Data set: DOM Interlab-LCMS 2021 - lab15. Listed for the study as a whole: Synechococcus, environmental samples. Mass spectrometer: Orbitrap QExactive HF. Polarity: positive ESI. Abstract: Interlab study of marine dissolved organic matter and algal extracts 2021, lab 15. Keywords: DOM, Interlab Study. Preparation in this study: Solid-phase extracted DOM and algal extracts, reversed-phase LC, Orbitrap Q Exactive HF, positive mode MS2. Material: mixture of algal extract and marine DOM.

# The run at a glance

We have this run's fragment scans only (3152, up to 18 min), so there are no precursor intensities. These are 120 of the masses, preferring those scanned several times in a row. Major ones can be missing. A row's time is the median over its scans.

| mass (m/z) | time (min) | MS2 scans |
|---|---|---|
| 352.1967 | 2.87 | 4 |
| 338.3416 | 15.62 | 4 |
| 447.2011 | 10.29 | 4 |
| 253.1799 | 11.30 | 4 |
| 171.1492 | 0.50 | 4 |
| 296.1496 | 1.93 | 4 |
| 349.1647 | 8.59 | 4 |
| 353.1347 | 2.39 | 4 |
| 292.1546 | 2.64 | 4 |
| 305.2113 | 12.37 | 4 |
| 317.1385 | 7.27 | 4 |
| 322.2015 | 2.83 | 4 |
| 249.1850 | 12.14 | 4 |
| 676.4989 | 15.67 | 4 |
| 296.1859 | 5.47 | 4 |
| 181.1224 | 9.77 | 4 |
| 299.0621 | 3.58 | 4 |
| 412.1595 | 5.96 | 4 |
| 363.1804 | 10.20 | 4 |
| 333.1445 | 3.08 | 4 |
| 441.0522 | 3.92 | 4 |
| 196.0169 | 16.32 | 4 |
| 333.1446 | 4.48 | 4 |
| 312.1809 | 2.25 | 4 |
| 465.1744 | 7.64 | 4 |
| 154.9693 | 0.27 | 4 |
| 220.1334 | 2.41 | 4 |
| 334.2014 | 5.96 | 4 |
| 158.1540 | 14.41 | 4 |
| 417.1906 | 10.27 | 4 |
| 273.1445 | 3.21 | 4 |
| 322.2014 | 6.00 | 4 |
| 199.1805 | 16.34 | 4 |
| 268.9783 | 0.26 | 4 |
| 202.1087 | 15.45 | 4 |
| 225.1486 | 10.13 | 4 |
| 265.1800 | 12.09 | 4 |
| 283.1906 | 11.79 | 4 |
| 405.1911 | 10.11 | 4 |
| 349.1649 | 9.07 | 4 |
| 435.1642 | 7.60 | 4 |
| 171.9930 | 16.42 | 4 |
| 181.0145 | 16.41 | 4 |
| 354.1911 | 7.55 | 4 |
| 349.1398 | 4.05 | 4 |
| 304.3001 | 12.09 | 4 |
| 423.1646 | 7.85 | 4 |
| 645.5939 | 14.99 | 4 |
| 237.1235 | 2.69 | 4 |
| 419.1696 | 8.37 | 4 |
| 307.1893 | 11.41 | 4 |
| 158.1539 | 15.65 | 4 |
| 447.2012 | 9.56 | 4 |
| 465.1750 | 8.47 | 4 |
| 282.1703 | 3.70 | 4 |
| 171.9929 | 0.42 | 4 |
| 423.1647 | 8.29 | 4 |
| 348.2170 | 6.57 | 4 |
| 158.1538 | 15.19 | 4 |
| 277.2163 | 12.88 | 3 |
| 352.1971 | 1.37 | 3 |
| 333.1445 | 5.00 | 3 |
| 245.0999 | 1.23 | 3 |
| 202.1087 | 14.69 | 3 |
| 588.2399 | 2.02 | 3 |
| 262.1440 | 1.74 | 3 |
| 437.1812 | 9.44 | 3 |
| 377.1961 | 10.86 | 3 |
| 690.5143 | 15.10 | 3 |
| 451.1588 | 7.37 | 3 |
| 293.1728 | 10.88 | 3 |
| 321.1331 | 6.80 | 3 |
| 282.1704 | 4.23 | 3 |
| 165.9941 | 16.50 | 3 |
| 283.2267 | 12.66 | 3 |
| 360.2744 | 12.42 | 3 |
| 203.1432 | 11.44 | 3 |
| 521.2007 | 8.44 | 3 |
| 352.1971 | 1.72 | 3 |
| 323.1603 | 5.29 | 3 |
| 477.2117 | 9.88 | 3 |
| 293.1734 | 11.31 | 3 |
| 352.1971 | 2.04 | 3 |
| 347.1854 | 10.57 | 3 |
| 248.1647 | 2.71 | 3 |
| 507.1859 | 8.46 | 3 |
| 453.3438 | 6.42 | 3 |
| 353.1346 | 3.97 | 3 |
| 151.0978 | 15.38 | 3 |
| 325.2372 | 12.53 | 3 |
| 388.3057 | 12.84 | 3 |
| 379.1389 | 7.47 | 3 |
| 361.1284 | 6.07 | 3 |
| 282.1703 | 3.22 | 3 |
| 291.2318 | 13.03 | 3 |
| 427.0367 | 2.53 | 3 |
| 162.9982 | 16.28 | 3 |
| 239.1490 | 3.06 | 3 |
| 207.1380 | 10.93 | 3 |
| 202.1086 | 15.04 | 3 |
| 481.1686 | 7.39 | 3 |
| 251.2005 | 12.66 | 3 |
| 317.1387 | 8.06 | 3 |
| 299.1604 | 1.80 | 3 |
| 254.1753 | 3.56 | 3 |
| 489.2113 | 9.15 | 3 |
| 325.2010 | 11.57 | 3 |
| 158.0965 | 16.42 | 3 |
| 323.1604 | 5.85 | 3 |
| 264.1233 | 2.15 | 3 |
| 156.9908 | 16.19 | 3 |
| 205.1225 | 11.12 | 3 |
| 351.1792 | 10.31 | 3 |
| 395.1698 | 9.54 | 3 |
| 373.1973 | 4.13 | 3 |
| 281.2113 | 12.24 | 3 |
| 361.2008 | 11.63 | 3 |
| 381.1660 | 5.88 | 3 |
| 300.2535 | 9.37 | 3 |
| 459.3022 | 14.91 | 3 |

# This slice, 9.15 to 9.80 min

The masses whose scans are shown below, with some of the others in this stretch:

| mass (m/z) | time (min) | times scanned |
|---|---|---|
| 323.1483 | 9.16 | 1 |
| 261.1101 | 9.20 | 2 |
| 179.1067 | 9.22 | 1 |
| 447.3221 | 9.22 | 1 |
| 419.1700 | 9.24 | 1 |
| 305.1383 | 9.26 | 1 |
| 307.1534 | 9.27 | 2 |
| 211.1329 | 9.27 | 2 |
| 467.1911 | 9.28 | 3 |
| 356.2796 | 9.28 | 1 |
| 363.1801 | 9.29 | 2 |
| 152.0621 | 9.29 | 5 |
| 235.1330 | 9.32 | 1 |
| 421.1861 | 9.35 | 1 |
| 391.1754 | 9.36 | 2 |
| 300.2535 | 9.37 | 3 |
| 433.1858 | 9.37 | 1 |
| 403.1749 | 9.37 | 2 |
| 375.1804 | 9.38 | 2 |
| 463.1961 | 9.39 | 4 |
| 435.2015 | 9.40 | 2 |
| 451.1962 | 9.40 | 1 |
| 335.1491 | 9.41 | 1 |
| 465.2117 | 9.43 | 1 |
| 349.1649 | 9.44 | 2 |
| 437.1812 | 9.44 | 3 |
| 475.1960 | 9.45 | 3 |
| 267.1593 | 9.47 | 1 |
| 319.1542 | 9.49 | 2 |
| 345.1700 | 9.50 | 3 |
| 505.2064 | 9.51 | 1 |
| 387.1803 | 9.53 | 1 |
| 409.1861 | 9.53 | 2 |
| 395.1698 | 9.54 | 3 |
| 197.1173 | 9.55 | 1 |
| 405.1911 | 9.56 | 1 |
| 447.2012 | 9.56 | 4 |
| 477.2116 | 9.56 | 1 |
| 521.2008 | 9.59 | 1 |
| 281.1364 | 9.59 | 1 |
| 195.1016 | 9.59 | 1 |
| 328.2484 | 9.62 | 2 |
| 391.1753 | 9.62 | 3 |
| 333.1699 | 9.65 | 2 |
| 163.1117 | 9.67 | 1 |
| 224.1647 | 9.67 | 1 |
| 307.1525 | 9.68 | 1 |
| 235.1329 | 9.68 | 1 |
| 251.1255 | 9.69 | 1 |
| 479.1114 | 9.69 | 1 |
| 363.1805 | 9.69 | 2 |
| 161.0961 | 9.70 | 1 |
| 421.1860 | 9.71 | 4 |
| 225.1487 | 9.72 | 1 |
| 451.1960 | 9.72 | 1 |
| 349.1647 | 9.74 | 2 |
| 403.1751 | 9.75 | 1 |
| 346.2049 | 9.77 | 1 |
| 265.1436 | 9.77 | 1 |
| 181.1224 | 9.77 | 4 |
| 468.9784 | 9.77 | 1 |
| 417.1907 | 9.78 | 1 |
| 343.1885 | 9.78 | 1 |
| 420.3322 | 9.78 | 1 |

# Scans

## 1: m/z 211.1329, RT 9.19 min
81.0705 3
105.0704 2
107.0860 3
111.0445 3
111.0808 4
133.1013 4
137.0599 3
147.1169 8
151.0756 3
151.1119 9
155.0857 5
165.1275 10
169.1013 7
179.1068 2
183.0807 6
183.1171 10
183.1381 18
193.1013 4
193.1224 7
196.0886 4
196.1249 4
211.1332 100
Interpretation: Ion C12H19O3+, likely [M+H]+ of C12H18O3; structure open. Confidence 0.78.
Peaks: 81.0705 C6H9+ loss of C6H10O3; 105.0704 C8H9+ loss of C4H10O3; 107.0860 C8H11+ loss of C4H8O3; 111.0445 C6H7O2+ loss of C6H12O; 111.0808 C7H11O+ loss of C5H8O2; 133.1013 C10H13+ loss of C2H6O3; 137.0599 C8H9O2+ loss of C4H10O; 147.1169 C11H15+ loss of CH2O2 + H2O; 151.0756 C9H11O2+ loss of C3H8O; 151.1119 C10H15O+ loss of C2H4O2; 165.1275 C11H17O+ loss of CH2O2; 179.1068 C11H15O2+ loss of CH4O; 183.1381 C11H19O2+ loss of CO; 193.1224 C12H17O2+ loss of H2O; 211.1332 precursor

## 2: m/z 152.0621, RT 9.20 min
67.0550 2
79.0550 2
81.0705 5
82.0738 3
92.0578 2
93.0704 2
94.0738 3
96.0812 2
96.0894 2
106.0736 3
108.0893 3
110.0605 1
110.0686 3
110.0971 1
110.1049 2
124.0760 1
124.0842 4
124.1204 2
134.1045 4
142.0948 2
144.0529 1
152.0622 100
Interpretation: Unknown.

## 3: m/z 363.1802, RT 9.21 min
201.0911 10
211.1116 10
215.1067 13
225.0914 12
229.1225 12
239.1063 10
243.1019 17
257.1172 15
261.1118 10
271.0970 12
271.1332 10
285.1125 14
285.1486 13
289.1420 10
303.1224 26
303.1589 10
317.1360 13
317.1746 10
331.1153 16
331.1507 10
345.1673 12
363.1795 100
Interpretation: Ion C20H27O6+, likely [M+H]+ of C20H26O6; structure open. Confidence 0.84.
Peaks: 201.0911 C13H13O2+ loss of C7H14O4; 211.1116 C15H15O+ loss of C5H12O5; 215.1067 C14H15O2+ loss of C6H12O4; 229.1225 C15H17O2+ loss of C5H10O4; 243.1019 C15H15O3+ loss of C5H12O3; 257.1172 C16H17O3+ loss of C4H10O3; 261.1118 C15H17O4+ loss of C5H10O2; 271.1332 C17H19O3+ loss of C3H8O3; 285.1125 C17H17O4+; 285.1486 C18H21O3+ loss of C2H6O3; 303.1589 C18H23O4+ loss of C2H4O2; 317.1746 C19H25O4+ loss of CH2O2; 363.1795 precursor

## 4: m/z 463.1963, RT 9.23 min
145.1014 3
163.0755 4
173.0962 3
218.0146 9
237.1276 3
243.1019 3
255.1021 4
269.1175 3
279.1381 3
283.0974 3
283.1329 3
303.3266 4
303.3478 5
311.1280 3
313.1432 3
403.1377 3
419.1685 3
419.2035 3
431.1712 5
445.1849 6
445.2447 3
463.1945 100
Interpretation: Neutral losses: CH4O to 431.1712, C6H12O6 to 283.1329. Small ions: 173.0962 C12H13O+, 145.1014 C11H13+.

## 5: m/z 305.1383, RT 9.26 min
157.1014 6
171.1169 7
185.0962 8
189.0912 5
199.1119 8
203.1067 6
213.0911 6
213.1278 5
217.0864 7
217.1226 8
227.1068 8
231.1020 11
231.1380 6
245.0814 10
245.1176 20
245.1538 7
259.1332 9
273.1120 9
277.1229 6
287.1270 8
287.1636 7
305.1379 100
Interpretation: The ion is C17H21O5+. Confidence 1.00.
Peaks: 157.1014 C12H13+ loss of C5H8O5; 171.1169 C13H15+ loss of C4H6O5; 185.0962 C13H13O+ loss of C4H8O4; 189.0912 C12H13O2+ loss of C5H8O3; 199.1119 C14H15O+ loss of C3H6O4; 203.1067 C13H15O2+ loss of C4H6O3; 213.0911 C14H13O2+ loss of C3H8O3; 213.1278 C15H17O+ loss of C2H4O4; 217.0864 C13H13O3+ loss of C4H8O2; 217.1226 C14H17O2+ loss of C3H4O3; 227.1068 C15H15O2+ loss of C2H6O3; 231.1020 C14H15O3+ loss of C3H6O2; 231.1380 C15H19O2+ loss of C2H2O3; 245.0814 C14H13O4+ loss of C3H8O; 245.1176 C15H17O3+ loss of C2H4O2; 259.1332 C16H19O3+ loss of CH2O2; 273.1120 C16H17O4+ loss of CH4O; 305.1379 precursor

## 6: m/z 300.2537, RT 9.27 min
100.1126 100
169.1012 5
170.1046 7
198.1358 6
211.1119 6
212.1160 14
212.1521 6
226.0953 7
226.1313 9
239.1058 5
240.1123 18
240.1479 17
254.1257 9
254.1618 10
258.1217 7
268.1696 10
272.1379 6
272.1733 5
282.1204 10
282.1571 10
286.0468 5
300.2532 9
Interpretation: Best ion formula, uncertain: C17H34NO3+. Confidence 0.69.
Chance of each structure for C17H33NO3 [M+H]+: CCCCCCCCCC(=O)NC(CCCCC)C(=O)O (in silico) 12%; something else 88%
Peaks: 100.1126 C6H14N+; 300.2532 precursor

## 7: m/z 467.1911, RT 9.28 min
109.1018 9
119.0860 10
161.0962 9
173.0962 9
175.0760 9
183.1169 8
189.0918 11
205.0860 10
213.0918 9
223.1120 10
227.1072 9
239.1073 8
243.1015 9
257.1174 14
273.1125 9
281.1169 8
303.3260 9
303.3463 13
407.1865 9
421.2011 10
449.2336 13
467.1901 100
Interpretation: Best ion formula, uncertain: C23H31O10+. Confidence 0.54.
Peaks: 109.1018 C8H13+; 119.0860 C9H11+; 161.0962 C11H13O+; 173.0962 C12H13O+; 175.0760 C11H11O2+; 183.1169 C14H15+; 189.0918 C12H13O2+; 205.0860 C12H13O3+; 213.0918 C14H13O2+; 223.1120 C16H15O+; 227.1072 C15H15O2+; 239.1073 C16H15O2+; 243.1015 C15H15O3+; 257.1174 C16H17O3+; 273.1125 C16H17O4+ loss of C7H14O6; 467.1901 precursor

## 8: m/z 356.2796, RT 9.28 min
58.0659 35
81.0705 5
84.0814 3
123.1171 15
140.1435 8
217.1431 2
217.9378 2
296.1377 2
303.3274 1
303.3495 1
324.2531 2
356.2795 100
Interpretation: Ion C20H38NO4+, likely [M+H]+ of C20H37NO4; structure open. Confidence 0.96. Likely class: Fatty Acyls.
Chance of each structure for C20H37NO4 [M+H]+: COC(=O)CCCCCCCCC(=O)OC1CC(C)(C)NC(C)(C)C1 (in silico) 11%; CCC(C)(CC(C)(C)C(=O)OC)C(=O)OC1CC(C)(C)NC(C)(C)C1 3%; something else 86%
Peaks: 58.0659 C3H8N+; 81.0705 C6H9+; 84.0814 C5H10N+; 123.1171 C9H15+; 140.1435 C9H18N+; 217.1431 C11H21O4+ loss of C9H17N; 324.2531 C19H34NO3+ loss of CH4O; 356.2795 precursor

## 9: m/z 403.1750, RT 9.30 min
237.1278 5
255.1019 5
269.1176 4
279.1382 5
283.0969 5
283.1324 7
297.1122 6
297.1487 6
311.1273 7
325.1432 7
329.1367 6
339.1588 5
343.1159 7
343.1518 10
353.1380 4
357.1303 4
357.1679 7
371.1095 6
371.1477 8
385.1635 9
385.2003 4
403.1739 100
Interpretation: Ion C22H27O7+, likely [M+H]+ of C22H26O7; structure open.

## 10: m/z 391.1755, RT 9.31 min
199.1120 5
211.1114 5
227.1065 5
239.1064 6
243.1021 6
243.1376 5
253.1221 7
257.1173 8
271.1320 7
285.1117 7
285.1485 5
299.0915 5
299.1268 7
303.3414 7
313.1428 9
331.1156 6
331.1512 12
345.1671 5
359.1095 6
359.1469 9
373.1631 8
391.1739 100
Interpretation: Ion C21H27O7+, likely [M+H]+ of C21H26O7; structure open. A better scan would help confirm this. Confidence 0.86.
Chance of each structure for C21H26O7 [M+H]+: Salvinorin B, COC(=O)C1CC(O)C(=O)C2C1(C)CCC1C(=O)OC(c3ccoc3)CC12C 41%; something else 59%
Peaks: 199.1120 C14H15O+ loss of C7H12O6; 211.1114 C15H15O+ loss of C6H12O6; 227.1065 C15H15O2+ loss of C6H12O5; 239.1064 C16H15O2+ loss of C5H12O5; 243.1021 C15H15O3+ loss of C6H12O4; 243.1376 C16H19O2+ loss of C5H8O5; 253.1221 C17H17O2+ loss of C4H10O5; 257.1173 C16H17O3+ loss of C5H10O4; 285.1485 C18H21O3+ loss of C3H6O4; 391.1739 precursor

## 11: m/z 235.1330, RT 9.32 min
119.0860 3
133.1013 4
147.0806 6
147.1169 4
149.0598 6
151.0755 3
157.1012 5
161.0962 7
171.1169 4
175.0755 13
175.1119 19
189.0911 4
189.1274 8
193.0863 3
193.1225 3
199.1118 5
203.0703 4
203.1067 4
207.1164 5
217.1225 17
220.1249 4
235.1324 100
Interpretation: The ion is C14H19O3+. Confidence 1.00.
Peaks: 119.0860 C9H11+ loss of C5H8O3; 133.1013 C10H13+ loss of C4H6O3; 147.0806 C10H11O+ loss of C4H8O2; 147.1169 C11H15+ loss of C3H4O3; 149.0598 C9H9O2+ loss of C5H10O; 151.0755 C9H11O2+ loss of C5H8O; 157.1012 C12H13+ loss of C2H6O3; 161.0962 C11H13O+ loss of C3H6O2; 171.1169 C13H15+ loss of CH2O2 + H2O; 175.0755 C11H11O2+ loss of C3H8O; 175.1119 C12H15O+ loss of C2H4O2; 189.0911 C12H13O2+ loss of C2H6O; 189.1274 C13H17O+ loss of CH2O2; 193.0863 C11H13O3+ loss of C3H6; 193.1225 C12H17O2+ loss of C2H2O; 199.1118 C14H15O+ loss of 2 H2O; 203.1067 C13H15O2+ loss of CH4O; 217.1225 C14H17O2+ loss of H2O; 235.1324 precursor

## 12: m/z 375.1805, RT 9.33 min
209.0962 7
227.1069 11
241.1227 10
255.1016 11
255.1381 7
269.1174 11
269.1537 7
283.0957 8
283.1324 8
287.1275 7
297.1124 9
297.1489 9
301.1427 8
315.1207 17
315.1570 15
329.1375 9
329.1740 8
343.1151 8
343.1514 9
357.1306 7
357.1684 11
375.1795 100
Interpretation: Ion C21H27O6+, likely [M+H]+ of C21H26O6; structure open. Confidence 0.72.
Peaks: 209.0962 C15H13O+ loss of C6H14O5; 227.1069 C15H15O2+ loss of C6H12O4; 241.1227 C16H17O2+ loss of C5H10O4; 255.1016 C16H15O3+ loss of C5H12O3; 255.1381 C17H19O2+ loss of C4H8O4; 269.1174 C17H17O3+ loss of C4H10O3; 269.1537 C18H21O2+ loss of C3H6O4; 287.1275 C17H19O4+ loss of C4H8O2; 297.1124 C18H17O4+; 297.1489 C19H21O3+ loss of C2H6O3; 375.1795 precursor

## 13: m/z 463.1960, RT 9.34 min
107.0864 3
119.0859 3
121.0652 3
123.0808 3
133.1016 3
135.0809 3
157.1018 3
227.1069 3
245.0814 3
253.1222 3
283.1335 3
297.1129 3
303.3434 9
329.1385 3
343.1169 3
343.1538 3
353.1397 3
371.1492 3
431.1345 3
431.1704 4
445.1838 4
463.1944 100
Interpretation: Neutral losses: CH4O to 431.1704, C6H12O6 to 283.1335. Small ions: 157.1018 C12H13+, 135.0809 C9H11O+, 133.1016 C10H13+, 123.0808 C8H11O+, 121.0652 C8H9O+, 119.0859 C9H11+.

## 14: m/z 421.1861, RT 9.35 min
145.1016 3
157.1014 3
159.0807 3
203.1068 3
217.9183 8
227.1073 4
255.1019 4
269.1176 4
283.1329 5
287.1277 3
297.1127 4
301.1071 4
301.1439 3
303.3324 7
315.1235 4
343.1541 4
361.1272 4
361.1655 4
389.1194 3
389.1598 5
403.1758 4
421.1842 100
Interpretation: Best ion formula, uncertain: C22H29O8+. Confidence 0.57.
Peaks: 145.1016 C11H13+; 157.1014 C12H13+; 159.0807 C11H11O+; 203.1068 C13H15O2+; 227.1073 C15H15O2+ loss of C7H14O6; 255.1019 C16H15O3+ loss of C6H14O5; 269.1176 C17H17O3+ loss of C5H12O5; 283.1329 C18H19O3+ loss of C4H10O5; 287.1277 C17H19O4+ loss of C5H10O4; 301.1071 C17H17O5+ loss of C5H12O3; 301.1439 C18H21O4+ loss of C4H8O4; 315.1235 C18H19O5+ loss of C4H10O3; 343.1541 C20H23O5+ loss of C2H6O3; 361.1655 C20H25O6+ loss of C2H4O2; 389.1598 C21H25O7+ loss of CH4O; 403.1758 C22H27O7+ loss of H2O; 421.1842 precursor

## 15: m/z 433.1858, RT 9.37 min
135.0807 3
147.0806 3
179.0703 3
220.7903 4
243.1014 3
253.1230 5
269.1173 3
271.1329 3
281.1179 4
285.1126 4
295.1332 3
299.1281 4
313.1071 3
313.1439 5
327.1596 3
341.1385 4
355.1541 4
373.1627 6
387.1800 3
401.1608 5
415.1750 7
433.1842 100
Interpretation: Ion C23H29O8+, likely [M+H]+ of C23H28O8; structure open. Confidence 0.84.
Chance of each structure for C23H28O8 [M+H]+: Salvinorin A, COC(=O)C1CC(OC(C)=O)C(=O)C2C1(C)CCC1C(=O)OC(c3ccoc3)CC12C 29%; C=C(C)C1CCC2=CC(CC(C)(O)C(OC(C)=O)c3cc(C(=O)OC)c(o3)C1)OC2=O 5%; COC(=O)C1=C(OC)C(=O)C2C3(C)C(=O)C(OC)=CC(C)C3CC3OC(=O)CC1C32C (in silico) 4%; something else 62%
Peaks: 135.0807 C9H11O+; 147.0806 C10H11O+; 179.0703 C10H11O3+; 243.1014 C15H15O3+ loss of C8H14O5; 253.1230 C17H17O2+ loss of C6H12O6; 269.1173 C17H17O3+ loss of C6H12O5; 271.1329 C17H19O3+ loss of C6H10O5; 281.1179 C18H17O3+ loss of C5H12O5; 285.1126 C17H17O4+ loss of C6H12O4; 295.1332 C19H19O3+ loss of C4H10O5; 299.1281 C18H19O4+ loss of C5H10O4; 313.1071 C18H17O5+ loss of C5H12O3; 313.1439 C19H21O4+ loss of C4H8O4; 327.1596 C20H23O4+ loss of C3H6O4; 341.1385 C20H21O5+ loss of C3H8O3; 355.1541 C21H23O5+ loss of C2H6O3; 387.1800 C22H27O6+ loss of CH2O2; 401.1608 C22H25O7+ loss of CH4O; 415.1750 C23H27O7+ loss of H2O; 433.1842 precursor

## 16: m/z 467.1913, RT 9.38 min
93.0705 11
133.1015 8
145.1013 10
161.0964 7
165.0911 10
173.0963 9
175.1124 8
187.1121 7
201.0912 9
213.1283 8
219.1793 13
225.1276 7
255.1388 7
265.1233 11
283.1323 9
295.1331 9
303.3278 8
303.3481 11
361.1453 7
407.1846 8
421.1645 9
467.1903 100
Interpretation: Best ion formula, uncertain: C23H31O10+. A better scan would help confirm this. Confidence 0.70.
Peaks: 93.0705 C7H9+; 133.1015 C10H13+; 145.1013 C11H13+; 161.0964 C11H13O+; 165.0911 C10H13O2+; 173.0963 C12H13O+; 175.1124 C12H15O+; 187.1121 C13H15O+; 201.0912 C13H13O2+; 213.1283 C15H17O+; 225.1276 C16H17O+; 255.1388 C17H19O2+; 467.1903 precursor

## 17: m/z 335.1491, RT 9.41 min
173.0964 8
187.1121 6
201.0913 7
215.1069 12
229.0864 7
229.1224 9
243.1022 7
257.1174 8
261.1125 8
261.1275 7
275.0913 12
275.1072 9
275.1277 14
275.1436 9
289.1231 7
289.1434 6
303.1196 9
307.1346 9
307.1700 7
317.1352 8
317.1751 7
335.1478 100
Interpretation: The ion is C18H23O6+. Confidence 0.99.
Peaks: 173.0964 C12H13O+ loss of C6H10O5; 187.1121 C13H15O+ loss of C5H8O5; 201.0913 C13H13O2+ loss of C5H10O4; 215.1069 C14H15O2+ loss of C4H8O4; 229.0864 C14H13O3+ loss of C4H10O3; 229.1224 C15H17O2+ loss of C3H6O4; 243.1022 C15H15O3+ loss of C3H8O3; 257.1174 C16H17O3+ loss of C2H6O3; 261.1125 C15H17O4+ loss of C3H6O2; 275.0913 C15H15O5+ loss of C3H8O; 275.1277 C16H19O4+ loss of C2H4O2; 289.1434 C17H21O4+ loss of CH2O2; 335.1478 precursor

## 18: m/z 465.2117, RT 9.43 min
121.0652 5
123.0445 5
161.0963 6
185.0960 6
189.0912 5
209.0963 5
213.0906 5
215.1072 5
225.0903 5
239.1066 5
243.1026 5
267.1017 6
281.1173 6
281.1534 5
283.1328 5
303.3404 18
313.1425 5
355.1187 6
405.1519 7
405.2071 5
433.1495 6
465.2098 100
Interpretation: Small ions: 123.0445 C7H7O2+, 121.0652 C8H9O+.

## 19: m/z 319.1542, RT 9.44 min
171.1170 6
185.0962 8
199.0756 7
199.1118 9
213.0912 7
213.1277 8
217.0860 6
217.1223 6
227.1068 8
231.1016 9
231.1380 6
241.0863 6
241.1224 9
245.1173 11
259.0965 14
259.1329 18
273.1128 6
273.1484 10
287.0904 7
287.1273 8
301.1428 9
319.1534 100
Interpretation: The ion is C18H23O5+. Confidence 0.99.
Peaks: 171.1170 C13H15+ loss of C5H8O5; 185.0962 C13H13O+ loss of C5H10O4; 199.0756 C13H11O2+ loss of C5H12O3; 199.1118 C14H15O+ loss of C4H8O4; 213.0912 C14H13O2+ loss of C4H10O3; 213.1277 C15H17O+ loss of C3H6O4; 217.0860 C13H13O3+ loss of C5H10O2; 217.1223 C14H17O2+ loss of C4H6O3; 227.1068 C15H15O2+ loss of C3H8O3; 231.1016 C14H15O3+ loss of C4H8O2; 231.1380 C15H19O2+ loss of C3H4O3; 241.0863 C15H13O3+; 241.1224 C16H17O2+ loss of C2H6O3; 245.1173 C15H17O3+ loss of C3H6O2; 259.0965 C15H15O4+ loss of C3H8O; 259.1329 C16H19O3+ loss of C2H4O2; 273.1128 C16H17O4+ loss of C2H6O; 273.1484 C17H21O3+ loss of CH2O2; 319.1534 precursor

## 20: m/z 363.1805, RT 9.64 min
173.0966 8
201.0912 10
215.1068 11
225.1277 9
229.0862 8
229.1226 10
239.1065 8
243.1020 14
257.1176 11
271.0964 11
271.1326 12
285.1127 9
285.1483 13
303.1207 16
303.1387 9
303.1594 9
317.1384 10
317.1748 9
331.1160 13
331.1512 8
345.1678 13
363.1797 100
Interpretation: Ion C20H27O6+, likely [M+H]+ of C20H26O6; structure open. Confidence 0.84.
Peaks: 173.0966 C12H13O+ loss of C8H14O5; 201.0912 C13H13O2+ loss of C7H14O4; 215.1068 C14H15O2+ loss of C6H12O4; 225.1277 C16H17O+ loss of C4H10O5; 229.0862 C14H13O3+ loss of C6H14O3; 229.1226 C15H17O2+ loss of C5H10O4; 243.1020 C15H15O3+ loss of C5H12O3; 257.1176 C16H17O3+ loss of C4H10O3; 271.1326 C17H19O3+ loss of C3H8O3; 285.1127 C17H17O4+; 285.1483 C18H21O3+ loss of C2H6O3; 303.1594 C18H23O4+ loss of C2H4O2; 317.1384 C18H21O5+ loss of C2H6O; 317.1748 C19H25O4+ loss of CH2O2; 363.1797 precursor

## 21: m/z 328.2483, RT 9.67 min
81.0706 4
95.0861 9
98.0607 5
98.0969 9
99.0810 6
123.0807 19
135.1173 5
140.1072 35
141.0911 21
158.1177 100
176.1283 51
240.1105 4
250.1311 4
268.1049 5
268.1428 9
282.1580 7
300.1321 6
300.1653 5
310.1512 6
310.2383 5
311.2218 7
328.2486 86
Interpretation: Ion C18H34NO4+, likely [M+H]+ of C18H33NO4; structure open. Confidence 0.86.
Peaks: 81.0706 C6H9+; 95.0861 C7H11+; 98.0607 C5H8NO+; 98.0969 C6H12N+; 99.0810 C6H11O+; 123.0807 C8H11O+; 135.1173 C10H15+ loss of C8H19NO4; 140.1072 C8H14NO+ loss of C10H20O3; 141.0911 C8H13O2+ loss of C10H21NO2; 158.1177 C8H16NO2+ loss of C10H18O2; 176.1283 C8H18NO3+ loss of C10H16O; 310.2383 C18H32NO3+ loss of H2O; 311.2218 C18H31O4+ loss of NH3; 328.2486 precursor

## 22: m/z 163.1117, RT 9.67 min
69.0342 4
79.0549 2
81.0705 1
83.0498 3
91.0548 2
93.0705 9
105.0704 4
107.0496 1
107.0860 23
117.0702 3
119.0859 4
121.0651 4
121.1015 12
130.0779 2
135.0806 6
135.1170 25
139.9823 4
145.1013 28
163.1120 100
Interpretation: The ion is C11H15O+. Confidence 1.00.
Peaks: 69.0342 C4H5O+ loss of C7H10; 79.0549 C6H7+ loss of C5H8O; 83.0498 C5H7O+ loss of C6H8; 91.0548 C7H7+ loss of C4H8O; 93.0705 C7H9+ loss of C4H6O; 105.0704 C8H9+ loss of C3H6O; 107.0496 C7H7O+ loss of C4H8; 107.0860 C8H11+ loss of C3H4O; 117.0702 C9H9+ loss of C2H6O; 119.0859 C9H11+ loss of C2H4O; 121.0651 C8H9O+ loss of C3H6; 121.1015 C9H13+ loss of C2H2O; 135.0806 C9H11O+ loss of C2H4; 135.1170 C10H15+ loss of CO; 145.1013 C11H13+ loss of H2O; 163.1120 precursor

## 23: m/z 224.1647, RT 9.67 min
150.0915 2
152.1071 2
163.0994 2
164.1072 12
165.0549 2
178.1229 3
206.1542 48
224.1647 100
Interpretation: Ion C13H22NO2+, likely [M+H]+ of C13H21NO2; structure open. Confidence 0.85.
Peaks: 164.1072 C10H14NO+ loss of C3H8O; 178.1229 C11H16NO+ loss of C2H6O; 206.1542 C13H20NO+ loss of H2O; 224.1647 precursor

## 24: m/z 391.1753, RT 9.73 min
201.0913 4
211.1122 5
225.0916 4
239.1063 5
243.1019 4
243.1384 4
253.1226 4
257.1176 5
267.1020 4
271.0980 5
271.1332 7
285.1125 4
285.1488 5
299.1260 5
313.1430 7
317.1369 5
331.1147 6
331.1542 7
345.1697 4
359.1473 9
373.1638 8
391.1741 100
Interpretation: Ion C21H27O7+, likely [M+H]+ of C21H26O7; structure open. Confidence 0.85.
Peaks: 201.0913 C13H13O2+ loss of C8H14O5; 211.1122 C15H15O+ loss of C6H12O6; 225.0916 C15H13O2+ loss of C6H14O5; 239.1063 C16H15O2+ loss of C5H12O5; 243.1019 C15H15O3+ loss of C6H12O4; 243.1384 C16H19O2+ loss of C5H8O5; 253.1226 C17H17O2+ loss of C4H10O5; 257.1176 C16H17O3+ loss of C5H10O4; 271.0980 C16H15O4+ loss of C5H12O3; 271.1332 C17H19O3+ loss of C4H8O4; 285.1125 C17H17O4+ loss of C4H10O3; 285.1488 C18H21O3+ loss of C3H6O4; 331.1542 C19H23O5+ loss of C2H4O2; 345.1697 C20H25O5+ loss of CH2O2; 391.1741 precursor

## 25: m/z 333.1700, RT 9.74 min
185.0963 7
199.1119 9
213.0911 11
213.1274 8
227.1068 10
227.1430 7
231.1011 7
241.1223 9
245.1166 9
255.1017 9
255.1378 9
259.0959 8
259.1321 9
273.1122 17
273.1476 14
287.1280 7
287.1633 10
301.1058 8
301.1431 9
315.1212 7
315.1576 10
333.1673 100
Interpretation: Neutral losses: C2H6O to 287.1280.

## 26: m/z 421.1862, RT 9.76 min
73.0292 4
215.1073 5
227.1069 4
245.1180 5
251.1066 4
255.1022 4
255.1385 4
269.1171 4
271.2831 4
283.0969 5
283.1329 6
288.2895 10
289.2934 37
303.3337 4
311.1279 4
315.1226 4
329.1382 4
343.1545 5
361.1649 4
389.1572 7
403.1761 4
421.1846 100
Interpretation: Best ion formula, uncertain: C22H29O8+. A better scan would help confirm this.

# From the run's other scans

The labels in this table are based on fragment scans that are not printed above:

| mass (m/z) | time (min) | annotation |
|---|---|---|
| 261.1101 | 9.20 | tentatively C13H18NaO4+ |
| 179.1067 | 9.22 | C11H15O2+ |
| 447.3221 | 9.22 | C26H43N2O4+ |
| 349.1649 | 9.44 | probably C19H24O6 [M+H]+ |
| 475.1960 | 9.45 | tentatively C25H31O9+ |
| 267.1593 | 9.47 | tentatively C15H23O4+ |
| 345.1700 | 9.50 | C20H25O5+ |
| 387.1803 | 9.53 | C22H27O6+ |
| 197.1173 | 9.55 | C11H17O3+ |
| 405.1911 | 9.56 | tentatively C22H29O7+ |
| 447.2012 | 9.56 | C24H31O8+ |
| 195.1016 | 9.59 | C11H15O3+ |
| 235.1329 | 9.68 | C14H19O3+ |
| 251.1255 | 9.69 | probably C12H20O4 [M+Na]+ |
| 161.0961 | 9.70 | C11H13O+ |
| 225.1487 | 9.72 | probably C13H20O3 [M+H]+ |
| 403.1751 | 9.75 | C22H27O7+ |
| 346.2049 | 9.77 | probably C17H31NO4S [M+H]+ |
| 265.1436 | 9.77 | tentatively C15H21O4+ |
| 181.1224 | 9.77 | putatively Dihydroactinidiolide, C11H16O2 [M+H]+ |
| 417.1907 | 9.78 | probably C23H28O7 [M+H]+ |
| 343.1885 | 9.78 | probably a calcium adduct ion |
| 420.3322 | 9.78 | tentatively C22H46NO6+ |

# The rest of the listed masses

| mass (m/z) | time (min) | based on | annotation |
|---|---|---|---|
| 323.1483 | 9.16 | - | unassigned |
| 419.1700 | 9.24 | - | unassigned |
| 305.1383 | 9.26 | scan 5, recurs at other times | C17H21O5+ (perhaps background, or a peak's tail) |
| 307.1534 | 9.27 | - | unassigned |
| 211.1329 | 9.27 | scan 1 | probably C12H18O3 [M+H]+ |
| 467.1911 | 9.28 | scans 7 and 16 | tentatively C23H31O10+ |
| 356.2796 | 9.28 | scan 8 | probably C20H37NO4 [M+H]+ |
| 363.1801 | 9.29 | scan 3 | probably C20H26O6 [M+H]+ |
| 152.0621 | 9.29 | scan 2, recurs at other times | unassigned (perhaps background, or a peak's tail) |
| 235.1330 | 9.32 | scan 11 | C14H19O3+ |
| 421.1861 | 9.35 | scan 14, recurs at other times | tentatively C22H29O8+ (perhaps background, or a peak's tail) |
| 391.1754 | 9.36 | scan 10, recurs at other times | probably C21H26O7 [M+H]+ (perhaps background, or a peak's tail) |
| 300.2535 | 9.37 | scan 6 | tentatively C17H34NO3+ |
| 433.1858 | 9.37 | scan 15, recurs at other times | probably C23H28O8 [M+H]+ (perhaps background, or a peak's tail) |
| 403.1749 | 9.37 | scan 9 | probably C22H26O7 [M+H]+ |
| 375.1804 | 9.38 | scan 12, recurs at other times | probably C21H26O6 [M+H]+ (perhaps background, or a peak's tail) |
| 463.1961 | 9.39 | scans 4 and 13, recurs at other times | unassigned (perhaps background, or a peak's tail) |
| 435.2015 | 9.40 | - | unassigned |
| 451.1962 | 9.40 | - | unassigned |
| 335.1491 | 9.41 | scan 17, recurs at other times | C18H23O6+ (perhaps background, or a peak's tail) |
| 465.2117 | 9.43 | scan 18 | unassigned |
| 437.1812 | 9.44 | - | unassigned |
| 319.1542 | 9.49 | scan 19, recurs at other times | C18H23O5+ (perhaps background, or a peak's tail) |
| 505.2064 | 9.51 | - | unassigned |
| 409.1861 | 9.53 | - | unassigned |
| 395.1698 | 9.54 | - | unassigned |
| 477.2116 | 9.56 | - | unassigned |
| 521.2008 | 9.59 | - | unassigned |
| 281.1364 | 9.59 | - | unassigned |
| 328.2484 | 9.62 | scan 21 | probably C18H33NO4 [M+H]+ |
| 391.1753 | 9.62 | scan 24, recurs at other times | probably C21H26O7 [M+H]+ (perhaps background, or a peak's tail) |
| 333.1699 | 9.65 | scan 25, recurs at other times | unassigned (perhaps background, or a peak's tail) |
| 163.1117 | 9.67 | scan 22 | C11H15O+ |
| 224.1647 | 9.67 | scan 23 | probably C13H21NO2 [M+H]+ |
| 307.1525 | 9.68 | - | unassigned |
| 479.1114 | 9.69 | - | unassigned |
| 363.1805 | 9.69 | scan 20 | probably C20H26O6 [M+H]+ |
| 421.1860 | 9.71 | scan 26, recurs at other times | tentatively C22H29O8+ (perhaps background, or a peak's tail) |
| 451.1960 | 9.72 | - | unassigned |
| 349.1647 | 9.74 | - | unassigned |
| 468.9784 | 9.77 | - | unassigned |